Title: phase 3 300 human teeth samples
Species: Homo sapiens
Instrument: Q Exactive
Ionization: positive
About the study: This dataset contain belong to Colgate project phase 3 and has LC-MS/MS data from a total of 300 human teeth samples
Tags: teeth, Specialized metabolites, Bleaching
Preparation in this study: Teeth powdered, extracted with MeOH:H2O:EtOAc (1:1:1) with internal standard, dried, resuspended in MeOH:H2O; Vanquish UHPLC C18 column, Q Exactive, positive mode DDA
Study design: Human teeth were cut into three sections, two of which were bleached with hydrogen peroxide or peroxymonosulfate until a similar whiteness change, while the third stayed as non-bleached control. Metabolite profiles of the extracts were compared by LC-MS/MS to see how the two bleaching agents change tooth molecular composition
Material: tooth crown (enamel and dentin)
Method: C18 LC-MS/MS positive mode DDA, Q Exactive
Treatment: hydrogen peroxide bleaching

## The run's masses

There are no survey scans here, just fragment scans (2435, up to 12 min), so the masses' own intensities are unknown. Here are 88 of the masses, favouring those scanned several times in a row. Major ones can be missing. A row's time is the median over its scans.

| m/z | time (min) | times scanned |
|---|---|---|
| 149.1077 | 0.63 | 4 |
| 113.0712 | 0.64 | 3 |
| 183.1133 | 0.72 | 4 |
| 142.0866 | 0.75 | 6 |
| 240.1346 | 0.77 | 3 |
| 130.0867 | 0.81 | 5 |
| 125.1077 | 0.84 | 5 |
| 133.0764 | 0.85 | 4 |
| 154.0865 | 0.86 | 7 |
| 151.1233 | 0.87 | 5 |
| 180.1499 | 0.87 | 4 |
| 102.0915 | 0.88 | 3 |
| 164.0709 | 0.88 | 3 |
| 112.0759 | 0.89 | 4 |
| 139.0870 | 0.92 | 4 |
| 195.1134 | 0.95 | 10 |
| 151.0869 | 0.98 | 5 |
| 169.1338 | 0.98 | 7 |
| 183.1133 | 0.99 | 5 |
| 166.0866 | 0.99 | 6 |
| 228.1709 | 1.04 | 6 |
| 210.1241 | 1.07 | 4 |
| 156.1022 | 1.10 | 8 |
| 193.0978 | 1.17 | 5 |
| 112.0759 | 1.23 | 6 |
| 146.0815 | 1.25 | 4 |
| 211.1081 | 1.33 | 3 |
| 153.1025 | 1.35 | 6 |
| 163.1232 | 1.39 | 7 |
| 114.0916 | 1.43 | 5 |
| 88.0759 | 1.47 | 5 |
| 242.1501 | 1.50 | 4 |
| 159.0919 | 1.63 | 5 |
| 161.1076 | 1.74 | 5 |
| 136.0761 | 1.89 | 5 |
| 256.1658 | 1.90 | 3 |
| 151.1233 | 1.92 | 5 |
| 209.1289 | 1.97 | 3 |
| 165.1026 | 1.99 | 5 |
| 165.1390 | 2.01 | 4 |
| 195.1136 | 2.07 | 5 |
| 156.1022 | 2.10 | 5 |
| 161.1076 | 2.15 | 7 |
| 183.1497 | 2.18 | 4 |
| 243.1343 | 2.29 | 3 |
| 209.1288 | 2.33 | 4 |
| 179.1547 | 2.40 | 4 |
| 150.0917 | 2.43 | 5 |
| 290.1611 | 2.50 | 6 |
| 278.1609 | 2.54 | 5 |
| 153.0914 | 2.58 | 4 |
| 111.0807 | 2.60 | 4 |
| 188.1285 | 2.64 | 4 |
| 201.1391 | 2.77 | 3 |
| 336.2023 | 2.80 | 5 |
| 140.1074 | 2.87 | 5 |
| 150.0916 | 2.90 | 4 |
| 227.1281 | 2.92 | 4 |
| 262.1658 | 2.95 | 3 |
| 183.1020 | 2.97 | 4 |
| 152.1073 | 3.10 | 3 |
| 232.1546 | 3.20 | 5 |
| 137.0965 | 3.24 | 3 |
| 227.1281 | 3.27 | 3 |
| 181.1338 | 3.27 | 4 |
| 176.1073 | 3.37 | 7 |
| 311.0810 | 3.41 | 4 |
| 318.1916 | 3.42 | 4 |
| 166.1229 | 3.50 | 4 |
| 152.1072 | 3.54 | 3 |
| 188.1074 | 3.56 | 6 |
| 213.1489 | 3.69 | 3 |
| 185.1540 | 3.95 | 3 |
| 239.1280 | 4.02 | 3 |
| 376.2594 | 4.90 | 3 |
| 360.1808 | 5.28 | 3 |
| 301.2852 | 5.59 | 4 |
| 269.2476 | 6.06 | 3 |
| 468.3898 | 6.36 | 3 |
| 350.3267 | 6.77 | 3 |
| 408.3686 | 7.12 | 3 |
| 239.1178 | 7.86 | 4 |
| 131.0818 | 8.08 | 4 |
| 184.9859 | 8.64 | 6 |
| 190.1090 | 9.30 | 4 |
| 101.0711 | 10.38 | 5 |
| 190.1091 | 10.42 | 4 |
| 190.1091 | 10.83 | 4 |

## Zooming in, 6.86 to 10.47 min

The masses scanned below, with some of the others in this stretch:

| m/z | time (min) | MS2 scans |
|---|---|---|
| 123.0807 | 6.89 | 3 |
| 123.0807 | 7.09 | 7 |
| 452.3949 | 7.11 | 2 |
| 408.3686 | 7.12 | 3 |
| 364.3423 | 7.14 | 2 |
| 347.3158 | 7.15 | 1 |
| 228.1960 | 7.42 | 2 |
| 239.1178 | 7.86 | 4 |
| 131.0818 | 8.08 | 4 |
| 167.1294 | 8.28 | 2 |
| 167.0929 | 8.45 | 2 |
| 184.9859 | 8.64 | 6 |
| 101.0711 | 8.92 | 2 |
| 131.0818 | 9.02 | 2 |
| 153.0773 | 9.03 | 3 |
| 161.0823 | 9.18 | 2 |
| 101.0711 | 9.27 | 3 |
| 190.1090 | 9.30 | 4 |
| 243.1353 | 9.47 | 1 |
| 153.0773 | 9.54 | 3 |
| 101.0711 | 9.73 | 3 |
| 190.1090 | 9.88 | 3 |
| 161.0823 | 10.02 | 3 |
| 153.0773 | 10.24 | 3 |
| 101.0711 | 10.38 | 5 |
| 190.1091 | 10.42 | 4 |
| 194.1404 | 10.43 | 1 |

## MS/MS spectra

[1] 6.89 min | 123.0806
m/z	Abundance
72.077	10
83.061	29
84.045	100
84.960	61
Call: Ion formula probably C8H11O+. A better scan would help confirm this. Some main peaks are unassigned, so the spectrum may be mixed.

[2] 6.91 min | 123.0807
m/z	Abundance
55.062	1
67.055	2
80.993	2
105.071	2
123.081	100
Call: Ion C8H11O+, likely [M+H]+ of C8H10O; structure open. Confidence 0.76.
Peaks:
  123.081: C8H11O+ (precursor)
  105.071: C8H9+ loss of H2O
  67.055: C5H7+ loss of C3H4O
Ranked candidates for C8H10O [M+H]+:
  3,3a,6,6a-tetrahydro-2H-pentalen-1-one, O=C1CCC2C=CCC12 0.26
  bicyclo[3.2.1]oct-6-en-2-one, O=C1CCC2C=CC1C2 0.06
  octa-1,7-dien-5-yn-3-ol, C=CC#CCC(O)C=C 0.05
  something else 0.63

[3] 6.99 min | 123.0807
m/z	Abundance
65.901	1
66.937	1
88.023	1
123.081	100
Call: Ion formula probably C8H11O+.

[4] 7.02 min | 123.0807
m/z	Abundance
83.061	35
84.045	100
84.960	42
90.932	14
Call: Ion formula probably C8H11O+. A better scan would help confirm this. Some main peaks are unassigned, so the spectrum may be mixed.

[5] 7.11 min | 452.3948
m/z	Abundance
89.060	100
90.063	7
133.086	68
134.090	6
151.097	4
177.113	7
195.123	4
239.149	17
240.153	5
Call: [M+NH4]+ of C24H50O6; probably CCCCCCCCCCCCCCOCCOCCOCCOCCOCCO or a near isomer. Confidence 0.73. Likely class: Organooxygen compounds.
Peaks:
  239.149: C10H23O6+
  195.123: C8H19O5+

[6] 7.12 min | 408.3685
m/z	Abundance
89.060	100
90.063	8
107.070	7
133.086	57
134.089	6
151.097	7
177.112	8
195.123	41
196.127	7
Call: [M+NH4]+ of C22H46O5; a weak lead is 2-[2-[2-(2-tetradecoxyethoxy)ethoxy]ethoxy]ethanol, CCCCCCCCCCCCCCOCCOCCOCCOCCO or something close to it. Confidence 0.65. Likely class: Organooxygen compounds.
Peaks:
  195.123: C8H19O5+
  151.097: C6H15O4+
  107.070: C4H11O3+

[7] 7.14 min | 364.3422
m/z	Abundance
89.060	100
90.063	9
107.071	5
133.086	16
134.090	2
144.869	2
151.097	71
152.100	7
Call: [M+NH4]+ of C20H42O4; a weak lead is 2-[2-(2-tetradecoxyethoxy)ethoxy]ethanol, CCCCCCCCCCCCCCOCCOCCOCCO or something close to it. Confidence 0.59. Likely class: Organooxygen compounds.
Peaks:
  151.097: C6H15O4+
  107.071: C4H11O3+

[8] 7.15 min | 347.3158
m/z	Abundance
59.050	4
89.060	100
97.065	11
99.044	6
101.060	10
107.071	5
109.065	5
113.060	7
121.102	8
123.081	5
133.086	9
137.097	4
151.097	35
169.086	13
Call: Elutes with scan 7, and the two masses fit one molecule, C20H42O4, as [M+NH4]+ there and [M+H]+ here. [M+H]+ of C20H42O4; a weak lead is 2-[2-(2-tetradecoxyethoxy)ethoxy]ethanol, CCCCCCCCCCCCCCOCCOCCOCCO or something close to it. Confidence 0.56. Likely class: Organooxygen compounds.
Peaks:
  151.097: C6H15O4+
  137.097: C9H13O+
  123.081: C8H11O+
  121.102: C9H13+
  113.060: C6H9O2+
  109.065: C7H9O+
  107.071: C4H11O3+
  101.060: C5H9O2+
  99.044: C5H7O2+
  97.065: C6H9O+

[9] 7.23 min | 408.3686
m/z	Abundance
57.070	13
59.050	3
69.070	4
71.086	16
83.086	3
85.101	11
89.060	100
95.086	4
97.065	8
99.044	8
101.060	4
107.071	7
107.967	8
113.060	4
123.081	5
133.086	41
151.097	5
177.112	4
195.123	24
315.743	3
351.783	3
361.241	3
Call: [M+NH4]+ of C22H46O5; a weak lead is 2-[2-[2-(2-tetradecoxyethoxy)ethoxy]ethoxy]ethanol, CCCCCCCCCCCCCCOCCOCCOCCOCCO or something close to it. Confidence 0.61. Likely class: Organooxygen compounds.
Peaks:
  195.123: C8H19O5+
  151.097: C6H15O4+
  123.081: C8H11O+
  113.060: C6H9O2+
  107.071: C4H11O3+
  99.044: C5H7O2+
  97.065: C6H9O+
  85.101: C6H13+
  71.086: C5H11+
  57.070: C4H9+

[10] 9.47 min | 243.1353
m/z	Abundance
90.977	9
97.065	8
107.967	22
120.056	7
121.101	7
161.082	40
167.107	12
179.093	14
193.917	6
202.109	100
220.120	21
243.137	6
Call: Composition C12H15N6+; not identified further. This ion alone may not settle the call. Confidence 0.98.
Peaks:
  243.137: C12H15N6+ (precursor)
  202.109: C10H12N5+ loss of C2H3N
  161.082: C8H9N4+ loss of C4H6N2
  120.056: C6H6N3+

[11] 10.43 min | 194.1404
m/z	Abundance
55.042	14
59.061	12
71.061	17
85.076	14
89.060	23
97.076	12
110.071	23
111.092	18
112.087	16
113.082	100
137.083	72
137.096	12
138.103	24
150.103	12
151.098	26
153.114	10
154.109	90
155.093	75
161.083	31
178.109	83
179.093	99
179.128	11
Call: Composition C9H16N5+; not identified further. This ion alone may not settle the call. Confidence 0.98.
Peaks:
  178.109: C8H12N5+ loss of CH4
  154.109: C6H12N5+ loss of C3H4
  153.114: C7H13N4+ loss of C2H3N
  151.098: C7H11N4+ loss of C2H5N
  150.103: C8H12N3+ loss of CH4N2
  138.103: C7H12N3+ loss of C2H4N2
  137.096: C7H11N3+•
  137.083: C6H9N4+ loss of C3H7N
  113.082: C4H9N4+ loss of C5H7N
  112.087: C5H10N3+ loss of C4H6N2
  111.092: C6H11N2+ loss of C3H5N3
  110.071: C5H8N3+ loss of C4H8N2
  97.076: C5H9N2+ loss of C4H7N3
  85.076: C4H9N2+
  71.061: C3H7N2+
  59.061: C2H7N2+

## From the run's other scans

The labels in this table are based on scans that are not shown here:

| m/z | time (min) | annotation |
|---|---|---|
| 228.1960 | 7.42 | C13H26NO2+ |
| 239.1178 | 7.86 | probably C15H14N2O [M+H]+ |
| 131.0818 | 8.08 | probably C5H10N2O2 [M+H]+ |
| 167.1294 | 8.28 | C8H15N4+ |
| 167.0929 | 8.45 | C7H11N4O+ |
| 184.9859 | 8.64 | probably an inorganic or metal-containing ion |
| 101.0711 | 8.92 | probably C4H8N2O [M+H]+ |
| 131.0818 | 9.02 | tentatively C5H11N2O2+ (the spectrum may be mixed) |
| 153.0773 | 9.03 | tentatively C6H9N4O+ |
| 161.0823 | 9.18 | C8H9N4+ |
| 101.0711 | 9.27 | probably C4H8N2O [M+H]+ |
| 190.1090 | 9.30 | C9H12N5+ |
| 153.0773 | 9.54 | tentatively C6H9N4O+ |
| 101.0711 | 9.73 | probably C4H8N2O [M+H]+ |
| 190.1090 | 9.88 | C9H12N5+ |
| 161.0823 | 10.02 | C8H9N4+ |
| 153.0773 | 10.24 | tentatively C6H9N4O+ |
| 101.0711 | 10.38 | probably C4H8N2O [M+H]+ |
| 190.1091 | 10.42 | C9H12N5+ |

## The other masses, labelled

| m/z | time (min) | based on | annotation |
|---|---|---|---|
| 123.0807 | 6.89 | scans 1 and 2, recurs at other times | probably C8H10O [M+H]+ (perhaps background, or a peak's tail) |
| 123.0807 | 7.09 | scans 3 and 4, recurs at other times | tentatively C8H11O+ (perhaps background, or a peak's tail) |
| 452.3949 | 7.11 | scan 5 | likely CCCCCCCCCCCCCCOCCOCCOCCOCCOCCO or an isomer, C24H50O6 [M+NH4]+, usually a lab contaminant |
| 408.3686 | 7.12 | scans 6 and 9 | tentatively 2-[2-[2-(2-tetradecoxyethoxy)ethoxy]ethoxy]ethanol or an isomer, C22H46O5 [M+NH4]+, usually a lab contaminant |
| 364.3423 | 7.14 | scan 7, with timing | probably [M+NH4]+ of the molecule that gives 347.3158 (tentatively 2-[2-(2-tetradecoxyethoxy)ethoxy]ethanol or an isomer), usually a lab contaminant |
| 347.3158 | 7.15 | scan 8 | tentatively 2-[2-(2-tetradecoxyethoxy)ethoxy]ethanol or an isomer, C20H42O4 [M+H]+, usually a lab contaminant |
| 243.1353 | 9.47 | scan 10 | probably C12H15N6+ |
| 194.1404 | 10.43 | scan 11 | probably C9H16N5+ |

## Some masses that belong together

- At 7.15 min, 2 masses probably come from one molecule, tentatively 2-[2-(2-tetradecoxyethoxy)ethoxy]ethanol or an isomer (C20H42O4), usually a lab contaminant: 347.3158 [M+H]+ and 364.3423 [M+NH4]+.